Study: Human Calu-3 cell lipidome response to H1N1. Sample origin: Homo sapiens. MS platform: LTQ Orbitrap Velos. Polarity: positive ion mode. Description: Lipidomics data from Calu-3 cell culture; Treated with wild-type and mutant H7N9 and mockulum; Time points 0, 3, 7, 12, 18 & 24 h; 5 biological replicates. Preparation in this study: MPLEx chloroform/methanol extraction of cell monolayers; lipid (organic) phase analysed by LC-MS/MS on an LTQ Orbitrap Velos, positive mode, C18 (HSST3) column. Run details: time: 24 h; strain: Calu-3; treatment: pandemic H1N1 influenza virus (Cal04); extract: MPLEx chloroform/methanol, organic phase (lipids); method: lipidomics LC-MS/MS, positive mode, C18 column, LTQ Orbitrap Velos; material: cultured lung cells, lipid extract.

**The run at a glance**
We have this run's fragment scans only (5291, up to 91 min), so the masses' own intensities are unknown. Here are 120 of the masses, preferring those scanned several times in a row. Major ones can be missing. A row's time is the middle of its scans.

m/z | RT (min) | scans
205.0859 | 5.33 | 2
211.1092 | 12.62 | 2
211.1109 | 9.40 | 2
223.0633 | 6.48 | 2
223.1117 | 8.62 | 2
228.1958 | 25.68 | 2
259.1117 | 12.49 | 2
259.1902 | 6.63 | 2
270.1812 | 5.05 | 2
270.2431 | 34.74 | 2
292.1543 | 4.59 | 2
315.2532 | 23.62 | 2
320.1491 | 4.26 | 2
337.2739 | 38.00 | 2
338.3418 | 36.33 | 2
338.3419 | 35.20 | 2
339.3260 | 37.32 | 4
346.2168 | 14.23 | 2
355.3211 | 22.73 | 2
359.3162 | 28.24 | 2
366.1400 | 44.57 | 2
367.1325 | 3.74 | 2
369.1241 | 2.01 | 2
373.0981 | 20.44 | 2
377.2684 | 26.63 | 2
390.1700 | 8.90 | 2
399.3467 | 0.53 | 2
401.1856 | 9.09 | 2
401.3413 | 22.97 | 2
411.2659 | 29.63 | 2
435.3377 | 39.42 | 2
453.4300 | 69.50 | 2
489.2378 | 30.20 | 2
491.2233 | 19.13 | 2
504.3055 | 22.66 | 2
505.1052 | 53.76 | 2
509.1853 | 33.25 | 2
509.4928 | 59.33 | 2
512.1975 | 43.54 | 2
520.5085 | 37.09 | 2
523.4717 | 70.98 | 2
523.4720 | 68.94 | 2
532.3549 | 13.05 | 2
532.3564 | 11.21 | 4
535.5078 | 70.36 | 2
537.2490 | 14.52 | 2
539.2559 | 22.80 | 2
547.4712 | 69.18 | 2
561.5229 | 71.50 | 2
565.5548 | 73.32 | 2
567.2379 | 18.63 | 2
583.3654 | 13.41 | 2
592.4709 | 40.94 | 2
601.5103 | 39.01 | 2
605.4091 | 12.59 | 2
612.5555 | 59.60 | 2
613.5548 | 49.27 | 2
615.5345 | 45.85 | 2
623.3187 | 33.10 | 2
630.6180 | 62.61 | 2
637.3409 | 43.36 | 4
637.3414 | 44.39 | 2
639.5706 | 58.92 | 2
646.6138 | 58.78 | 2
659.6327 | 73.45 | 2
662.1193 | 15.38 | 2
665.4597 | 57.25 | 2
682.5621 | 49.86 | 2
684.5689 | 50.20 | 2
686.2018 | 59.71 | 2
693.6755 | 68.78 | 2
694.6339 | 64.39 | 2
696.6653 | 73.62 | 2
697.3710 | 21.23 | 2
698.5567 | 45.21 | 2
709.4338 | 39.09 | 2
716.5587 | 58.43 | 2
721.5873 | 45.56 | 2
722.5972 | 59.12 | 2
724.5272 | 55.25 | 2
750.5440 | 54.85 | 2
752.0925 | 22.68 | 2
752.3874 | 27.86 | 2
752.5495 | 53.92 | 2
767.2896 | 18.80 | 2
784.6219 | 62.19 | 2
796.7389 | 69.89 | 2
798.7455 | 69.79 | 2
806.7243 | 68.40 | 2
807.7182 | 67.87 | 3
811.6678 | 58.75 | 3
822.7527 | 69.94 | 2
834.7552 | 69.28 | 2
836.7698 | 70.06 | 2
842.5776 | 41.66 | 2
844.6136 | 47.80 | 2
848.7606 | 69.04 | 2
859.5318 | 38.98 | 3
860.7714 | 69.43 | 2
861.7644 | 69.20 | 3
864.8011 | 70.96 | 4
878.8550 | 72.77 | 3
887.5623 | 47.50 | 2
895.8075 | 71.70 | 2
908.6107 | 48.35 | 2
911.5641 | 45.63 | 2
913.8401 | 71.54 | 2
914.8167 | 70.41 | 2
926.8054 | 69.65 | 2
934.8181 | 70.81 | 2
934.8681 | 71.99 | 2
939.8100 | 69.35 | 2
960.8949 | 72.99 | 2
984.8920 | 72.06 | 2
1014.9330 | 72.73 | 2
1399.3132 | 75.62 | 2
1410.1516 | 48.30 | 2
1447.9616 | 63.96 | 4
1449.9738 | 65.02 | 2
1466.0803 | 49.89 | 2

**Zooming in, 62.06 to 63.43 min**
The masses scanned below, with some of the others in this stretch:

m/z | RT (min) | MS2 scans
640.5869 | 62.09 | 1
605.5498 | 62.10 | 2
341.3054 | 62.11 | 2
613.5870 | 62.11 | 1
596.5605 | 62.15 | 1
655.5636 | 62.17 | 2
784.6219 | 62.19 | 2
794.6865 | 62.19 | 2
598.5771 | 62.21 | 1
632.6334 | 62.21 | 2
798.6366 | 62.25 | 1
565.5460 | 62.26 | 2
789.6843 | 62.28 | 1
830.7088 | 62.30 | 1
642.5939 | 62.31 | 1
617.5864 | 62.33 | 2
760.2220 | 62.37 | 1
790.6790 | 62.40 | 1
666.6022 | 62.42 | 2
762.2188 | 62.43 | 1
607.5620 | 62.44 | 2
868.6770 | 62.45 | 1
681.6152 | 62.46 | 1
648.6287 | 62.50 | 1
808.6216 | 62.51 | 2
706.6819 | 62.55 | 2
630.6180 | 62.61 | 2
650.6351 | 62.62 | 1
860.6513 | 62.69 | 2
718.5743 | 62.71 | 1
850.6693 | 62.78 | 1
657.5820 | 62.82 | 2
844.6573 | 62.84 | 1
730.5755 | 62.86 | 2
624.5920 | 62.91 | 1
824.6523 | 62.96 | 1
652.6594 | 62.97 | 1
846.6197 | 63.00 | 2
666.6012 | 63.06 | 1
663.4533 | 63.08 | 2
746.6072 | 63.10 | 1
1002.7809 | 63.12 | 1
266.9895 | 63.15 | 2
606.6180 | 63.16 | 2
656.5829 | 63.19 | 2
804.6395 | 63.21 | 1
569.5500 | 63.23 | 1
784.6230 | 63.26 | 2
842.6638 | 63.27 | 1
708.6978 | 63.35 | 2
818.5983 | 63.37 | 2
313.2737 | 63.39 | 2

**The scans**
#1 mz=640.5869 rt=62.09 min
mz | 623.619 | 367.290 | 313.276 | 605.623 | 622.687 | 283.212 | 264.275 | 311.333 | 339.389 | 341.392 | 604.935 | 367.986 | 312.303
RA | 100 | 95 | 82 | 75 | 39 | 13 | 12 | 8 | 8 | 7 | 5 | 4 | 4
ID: Best ion formula, uncertain: C39H78NO5+. Much of the strong signal is not assigned to this ion.

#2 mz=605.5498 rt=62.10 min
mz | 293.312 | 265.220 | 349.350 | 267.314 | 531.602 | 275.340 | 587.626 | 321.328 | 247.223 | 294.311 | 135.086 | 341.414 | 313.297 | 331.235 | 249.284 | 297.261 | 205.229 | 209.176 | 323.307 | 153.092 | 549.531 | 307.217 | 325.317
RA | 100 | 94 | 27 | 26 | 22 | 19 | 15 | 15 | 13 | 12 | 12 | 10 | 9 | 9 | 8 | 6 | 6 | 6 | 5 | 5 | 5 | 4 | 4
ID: Ion formula C39H73O4+; adduct and structure open. A better scan would help confirm this.

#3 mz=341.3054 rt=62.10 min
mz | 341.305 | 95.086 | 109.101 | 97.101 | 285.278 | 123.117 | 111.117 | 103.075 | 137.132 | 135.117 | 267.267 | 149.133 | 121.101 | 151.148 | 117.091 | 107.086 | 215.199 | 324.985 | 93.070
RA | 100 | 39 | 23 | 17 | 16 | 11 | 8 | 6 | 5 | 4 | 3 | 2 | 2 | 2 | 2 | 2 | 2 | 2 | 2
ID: Likely the lipid MG 18:0 (C21H42O4, [M+H-H2O]+). Confidence 0.82.
Peaks:
93.070 C7H9+
95.086 C7H11+
97.101 C7H13+
103.075 C5H11O2+
107.086 C8H11+
109.101 C8H13+
111.117 C8H15+
117.091 C6H13O2+
121.101 C9H13+
123.117 C9H15+
135.117 C10H15+
137.132 C10H17+
149.133 C11H17+
151.148 C11H19+
267.267 C18H35O+
285.278 C18H37O2+
341.305 C21H41O3+ (precursor)

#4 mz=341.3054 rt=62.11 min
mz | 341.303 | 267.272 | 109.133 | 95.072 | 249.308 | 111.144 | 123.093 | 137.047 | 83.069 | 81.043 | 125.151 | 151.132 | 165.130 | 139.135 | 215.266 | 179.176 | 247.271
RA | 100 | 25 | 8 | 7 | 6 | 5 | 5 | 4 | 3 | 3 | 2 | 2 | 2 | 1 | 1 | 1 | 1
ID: Ion formula C21H41O3+; adduct and structure open. A better scan would help confirm this.

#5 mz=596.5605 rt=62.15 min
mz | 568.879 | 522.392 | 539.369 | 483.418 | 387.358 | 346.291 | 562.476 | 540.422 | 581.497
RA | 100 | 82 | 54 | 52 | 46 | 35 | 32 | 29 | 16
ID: Best ion formula, uncertain: C37H74NO4+. This ion alone may not settle the call.

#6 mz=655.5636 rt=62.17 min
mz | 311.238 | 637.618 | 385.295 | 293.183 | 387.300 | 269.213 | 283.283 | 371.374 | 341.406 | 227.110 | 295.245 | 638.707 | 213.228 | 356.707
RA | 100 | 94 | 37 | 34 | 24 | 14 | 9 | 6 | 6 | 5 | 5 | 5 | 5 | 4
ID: Ion formula C43H75O4+; adduct and structure open. A better scan would help confirm this.

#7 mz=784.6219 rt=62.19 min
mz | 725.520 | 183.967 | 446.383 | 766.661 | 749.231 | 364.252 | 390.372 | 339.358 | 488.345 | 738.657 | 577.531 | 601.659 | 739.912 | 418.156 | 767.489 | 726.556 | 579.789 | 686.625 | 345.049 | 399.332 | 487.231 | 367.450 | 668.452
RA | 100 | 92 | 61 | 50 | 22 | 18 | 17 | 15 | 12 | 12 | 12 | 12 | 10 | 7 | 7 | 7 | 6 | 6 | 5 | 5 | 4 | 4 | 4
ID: Ion formula C45H87NO7P+; adduct and structure open. A better scan would help confirm this.

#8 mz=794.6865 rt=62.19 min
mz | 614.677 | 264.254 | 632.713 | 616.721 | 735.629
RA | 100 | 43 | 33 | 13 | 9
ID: Ion formula C48H92NO7+; adduct and structure open. A better scan would help confirm this.

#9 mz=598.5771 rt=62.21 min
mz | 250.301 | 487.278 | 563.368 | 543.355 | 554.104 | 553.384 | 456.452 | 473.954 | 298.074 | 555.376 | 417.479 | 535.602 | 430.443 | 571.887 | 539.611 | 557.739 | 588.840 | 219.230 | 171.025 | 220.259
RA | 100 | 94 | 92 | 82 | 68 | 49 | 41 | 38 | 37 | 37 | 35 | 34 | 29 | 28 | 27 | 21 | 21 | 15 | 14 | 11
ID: Best ion formula, uncertain: C37H76NO4+. A better scan would help confirm this. Much of the strong signal is not assigned to this ion.

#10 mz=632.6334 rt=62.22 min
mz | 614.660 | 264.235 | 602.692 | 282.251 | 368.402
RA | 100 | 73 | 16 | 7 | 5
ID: Ion formula C42H82NO2+; adduct and structure open. A better scan would help confirm this. Much of the strong signal is not assigned to this ion.

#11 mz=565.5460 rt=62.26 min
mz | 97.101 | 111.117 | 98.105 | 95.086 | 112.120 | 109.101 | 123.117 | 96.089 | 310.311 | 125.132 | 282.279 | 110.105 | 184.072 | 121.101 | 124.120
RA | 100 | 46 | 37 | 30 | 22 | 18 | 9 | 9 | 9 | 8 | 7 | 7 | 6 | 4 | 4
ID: Small ions: 125.132 C9H17+, 123.117 C9H15+, 111.117 C8H15+, 109.101 C8H13+, 97.101 C7H13+, 95.086 C7H11+. No confident formula. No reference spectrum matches.

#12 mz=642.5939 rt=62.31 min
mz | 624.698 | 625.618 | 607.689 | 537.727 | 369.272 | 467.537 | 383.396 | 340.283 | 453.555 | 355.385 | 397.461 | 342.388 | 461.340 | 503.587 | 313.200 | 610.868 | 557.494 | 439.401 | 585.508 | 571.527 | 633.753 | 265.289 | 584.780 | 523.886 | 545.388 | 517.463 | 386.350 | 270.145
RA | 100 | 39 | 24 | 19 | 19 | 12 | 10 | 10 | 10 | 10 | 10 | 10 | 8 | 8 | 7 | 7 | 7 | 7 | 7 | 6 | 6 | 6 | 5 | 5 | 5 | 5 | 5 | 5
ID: Best ion formula, uncertain: C39H78NO5+. What was isolated is the M+2 isotope of that ion.

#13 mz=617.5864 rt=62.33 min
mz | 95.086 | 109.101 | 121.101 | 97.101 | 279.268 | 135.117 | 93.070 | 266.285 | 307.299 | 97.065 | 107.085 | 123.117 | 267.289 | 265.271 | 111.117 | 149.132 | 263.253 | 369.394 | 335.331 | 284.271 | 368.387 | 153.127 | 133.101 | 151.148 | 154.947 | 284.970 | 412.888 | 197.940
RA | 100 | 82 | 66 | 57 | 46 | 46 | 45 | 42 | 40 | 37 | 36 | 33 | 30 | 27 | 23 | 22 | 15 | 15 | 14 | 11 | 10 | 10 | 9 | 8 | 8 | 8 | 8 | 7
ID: Candidate ion formulas, none certain: C41H77O3+, score 0.88. The first would be C41H76O3 as [M+H]+. If C41H77O3+: fragment formulas: 335.331 C23H43O+, 307.299 C21H39O+, 279.268 C19H35O+, 153.127 C10H17O+, 151.148 C11H19+, 149.132 C11H17+, 135.117 C10H15+, 133.101 C10H13+, 123.117 C9H15+, 121.101 C9H13+, 111.117 C8H15+, 109.101 C8H13+, 107.085 C8H11+, 97.101 C7H13+, 97.065 C6H9O+, 95.086 C7H11+, 93.070 C7H9+. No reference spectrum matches.

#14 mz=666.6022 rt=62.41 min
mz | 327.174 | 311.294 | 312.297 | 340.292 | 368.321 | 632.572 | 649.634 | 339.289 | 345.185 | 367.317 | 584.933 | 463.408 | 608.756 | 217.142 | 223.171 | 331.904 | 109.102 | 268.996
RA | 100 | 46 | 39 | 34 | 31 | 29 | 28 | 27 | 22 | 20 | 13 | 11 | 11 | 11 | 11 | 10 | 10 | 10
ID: Ion formula C41H80NO5+; adduct and structure open.

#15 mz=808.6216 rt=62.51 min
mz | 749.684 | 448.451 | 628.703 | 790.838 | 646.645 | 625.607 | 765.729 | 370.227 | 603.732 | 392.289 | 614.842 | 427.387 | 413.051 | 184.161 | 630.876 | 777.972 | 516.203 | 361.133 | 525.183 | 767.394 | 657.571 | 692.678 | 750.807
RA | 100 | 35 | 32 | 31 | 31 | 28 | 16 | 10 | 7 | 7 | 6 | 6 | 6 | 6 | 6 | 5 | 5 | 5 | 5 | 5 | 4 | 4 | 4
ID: Best ion formula, uncertain: C47H87NO7P+. Much of the strong signal is not assigned to this ion.

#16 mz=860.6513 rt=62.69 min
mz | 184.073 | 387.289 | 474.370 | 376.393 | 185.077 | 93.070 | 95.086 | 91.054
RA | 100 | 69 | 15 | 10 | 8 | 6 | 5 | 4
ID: Best ion formula, uncertain: C51H91NO7P+. Confidence 0.75. Class: Glycerophospholipids.
Peaks:
91.054 C7H7+
93.070 C7H9+
95.086 C7H11+
184.073 C5H15NO4P+
376.393 C26H50N+
387.289 C25H39O3+
474.370 C26H53NO4P+

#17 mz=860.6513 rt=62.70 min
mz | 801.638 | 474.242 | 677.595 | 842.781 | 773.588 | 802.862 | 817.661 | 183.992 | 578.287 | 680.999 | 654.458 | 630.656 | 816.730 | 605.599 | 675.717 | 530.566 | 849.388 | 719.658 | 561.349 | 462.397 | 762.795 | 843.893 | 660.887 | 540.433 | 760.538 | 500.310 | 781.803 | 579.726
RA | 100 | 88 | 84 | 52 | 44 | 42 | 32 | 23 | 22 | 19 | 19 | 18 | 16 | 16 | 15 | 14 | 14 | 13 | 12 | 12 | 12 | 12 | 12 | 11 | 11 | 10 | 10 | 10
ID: Best ion formula, uncertain: C51H91NO7P+. A better scan would help confirm this.

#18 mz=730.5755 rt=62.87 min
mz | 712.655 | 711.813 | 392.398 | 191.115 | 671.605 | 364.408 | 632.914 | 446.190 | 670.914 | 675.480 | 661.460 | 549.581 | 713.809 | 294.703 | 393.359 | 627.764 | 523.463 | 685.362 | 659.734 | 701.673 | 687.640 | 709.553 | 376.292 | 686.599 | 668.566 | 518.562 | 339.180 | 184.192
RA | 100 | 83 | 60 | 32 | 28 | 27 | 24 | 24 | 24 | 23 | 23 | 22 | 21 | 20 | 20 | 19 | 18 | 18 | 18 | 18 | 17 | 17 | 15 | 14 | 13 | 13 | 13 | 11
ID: Ion formula C41H81NO7P+; adduct and structure open. A better scan would help confirm this.

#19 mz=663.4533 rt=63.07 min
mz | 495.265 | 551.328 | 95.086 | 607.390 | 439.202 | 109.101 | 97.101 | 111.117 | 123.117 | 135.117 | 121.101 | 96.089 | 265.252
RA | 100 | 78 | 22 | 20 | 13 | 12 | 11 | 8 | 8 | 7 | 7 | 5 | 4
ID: [M+H]+ of C42H63O4P, probably Tris(2,4-di-tert-butylphenyl)phosphate, CC(C)(C)c1ccc(OP(=O)(Oc2ccc(C(C)(C)C)cc2C(C)(C)C)Oc2ccc(C(C)(C)C)cc2C(C)(C)C)c(C(C)(C)C)c1. Confidence 0.76. Class: Organic phosphoric acids and derivatives.
Peaks:
95.086 C7H11+
97.101 C7H13+
109.101 C8H13+
111.117 C8H15+
121.101 C9H13+
123.117 C9H15+
135.117 C10H15+
265.252 C18H33O+
439.202 C26H32O4P+
495.265 C30H40O4P+
551.328 C34H48O4P+
607.390 C38H56O4P+
Chance of each structure for C42H63O4P [M+H]+:
Tris(2,4-di-tert-butylphenyl)phosphate, CC(C)(C)c1ccc(OP(=O)(Oc2ccc(C(C)(C)C)cc2C(C)(C)C)Oc2ccc(C(C)(C)C)cc2C(C)(C)C)c(C(C)(C)C)c1 (76%)
tris(3,5-ditert-butylphenyl) phosphate, CC(C)(C)c1cc(OP(=O)(Oc2cc(C(C)(C)C)cc(C(C)(C)C)c2)Oc2cc(C(C)(C)C)cc(C(C)(C)C)c2)cc(C(C)(C)C)c1 (4%)
something else (20%)

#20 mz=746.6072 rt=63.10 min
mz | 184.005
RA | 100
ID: Best ion formula, uncertain: C42H85NO7P+. A better scan would help confirm this.

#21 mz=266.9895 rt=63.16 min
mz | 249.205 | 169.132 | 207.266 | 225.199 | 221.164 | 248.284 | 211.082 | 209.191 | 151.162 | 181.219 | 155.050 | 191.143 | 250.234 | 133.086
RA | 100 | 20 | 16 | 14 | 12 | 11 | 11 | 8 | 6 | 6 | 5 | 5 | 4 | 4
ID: Reads as inorganic or metal-containing ion. A better scan would help confirm this. Confidence 0.78.

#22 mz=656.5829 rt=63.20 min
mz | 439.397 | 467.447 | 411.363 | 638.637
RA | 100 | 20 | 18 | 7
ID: Ion formula C39H78NO6+; adduct and structure open. A better scan would help confirm this.

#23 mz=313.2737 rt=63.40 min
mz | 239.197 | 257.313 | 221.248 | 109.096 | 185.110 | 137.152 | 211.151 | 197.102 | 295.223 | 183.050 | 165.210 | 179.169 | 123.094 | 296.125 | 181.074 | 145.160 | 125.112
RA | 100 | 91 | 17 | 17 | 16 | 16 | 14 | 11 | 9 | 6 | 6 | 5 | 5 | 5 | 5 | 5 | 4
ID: Ion formula C19H37O3+; adduct and structure open. A better scan would help confirm this.

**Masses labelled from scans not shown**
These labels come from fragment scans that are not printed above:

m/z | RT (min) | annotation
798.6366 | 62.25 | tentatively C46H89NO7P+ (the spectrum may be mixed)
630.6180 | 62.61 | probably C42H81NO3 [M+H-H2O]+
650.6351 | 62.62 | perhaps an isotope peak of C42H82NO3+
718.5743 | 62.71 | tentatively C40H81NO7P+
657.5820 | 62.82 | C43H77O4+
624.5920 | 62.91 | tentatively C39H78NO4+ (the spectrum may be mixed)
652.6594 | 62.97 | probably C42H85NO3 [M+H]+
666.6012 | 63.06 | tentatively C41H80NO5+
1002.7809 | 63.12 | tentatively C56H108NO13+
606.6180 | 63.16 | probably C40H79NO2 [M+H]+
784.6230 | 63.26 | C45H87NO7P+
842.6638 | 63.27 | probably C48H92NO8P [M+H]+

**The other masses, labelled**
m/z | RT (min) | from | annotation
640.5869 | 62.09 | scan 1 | tentatively C39H78NO5+ (the spectrum may be mixed)
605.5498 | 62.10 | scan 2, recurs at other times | probably C39H73O4+ (perhaps background, or a peak's tail)
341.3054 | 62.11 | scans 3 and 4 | likely MG 18:0, C21H42O4 [M+H-H2O]+
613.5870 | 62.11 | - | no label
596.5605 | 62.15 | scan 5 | tentatively C37H74NO4+
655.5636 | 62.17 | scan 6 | probably C43H75O4+
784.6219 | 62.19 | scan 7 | probably C45H87NO7P+
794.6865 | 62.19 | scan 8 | probably C48H92NO7+
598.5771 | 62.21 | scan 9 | tentatively C37H76NO4+ (the spectrum may be mixed)
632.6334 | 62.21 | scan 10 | probably C42H82NO2+ (the spectrum may be mixed)
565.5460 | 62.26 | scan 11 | no label
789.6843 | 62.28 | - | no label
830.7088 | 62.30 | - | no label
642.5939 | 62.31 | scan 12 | perhaps an isotope peak of C39H78NO5+
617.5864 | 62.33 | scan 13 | no label
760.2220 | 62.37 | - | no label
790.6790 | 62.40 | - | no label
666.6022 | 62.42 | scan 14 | probably C41H80NO5+
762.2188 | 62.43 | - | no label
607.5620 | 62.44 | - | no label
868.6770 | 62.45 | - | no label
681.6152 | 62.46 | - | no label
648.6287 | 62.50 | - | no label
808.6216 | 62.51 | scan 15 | tentatively C47H87NO7P+ (the spectrum may be mixed)
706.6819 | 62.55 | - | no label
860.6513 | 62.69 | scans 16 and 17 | tentatively C51H91NO7P+
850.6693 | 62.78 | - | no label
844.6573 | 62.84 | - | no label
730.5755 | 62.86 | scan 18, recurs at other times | probably C41H81NO7P+ (perhaps background, or a peak's tail)
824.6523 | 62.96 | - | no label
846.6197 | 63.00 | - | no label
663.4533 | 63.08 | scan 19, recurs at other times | likely Tris(2,4-di-tert-butylphenyl)phosphate, C42H63O4P [M+H]+, usually a lab contaminant (perhaps background, or a peak's tail)
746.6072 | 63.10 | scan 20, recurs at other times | tentatively C42H85NO7P+ (perhaps background, or a peak's tail)
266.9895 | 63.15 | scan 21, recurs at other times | probably an inorganic or metal-containing ion (perhaps background, or a peak's tail)
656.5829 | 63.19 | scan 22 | probably C39H78NO6+
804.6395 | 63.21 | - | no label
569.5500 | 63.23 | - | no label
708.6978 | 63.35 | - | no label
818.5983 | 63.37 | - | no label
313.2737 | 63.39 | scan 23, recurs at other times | probably C19H37O3+ (perhaps background, or a peak's tail)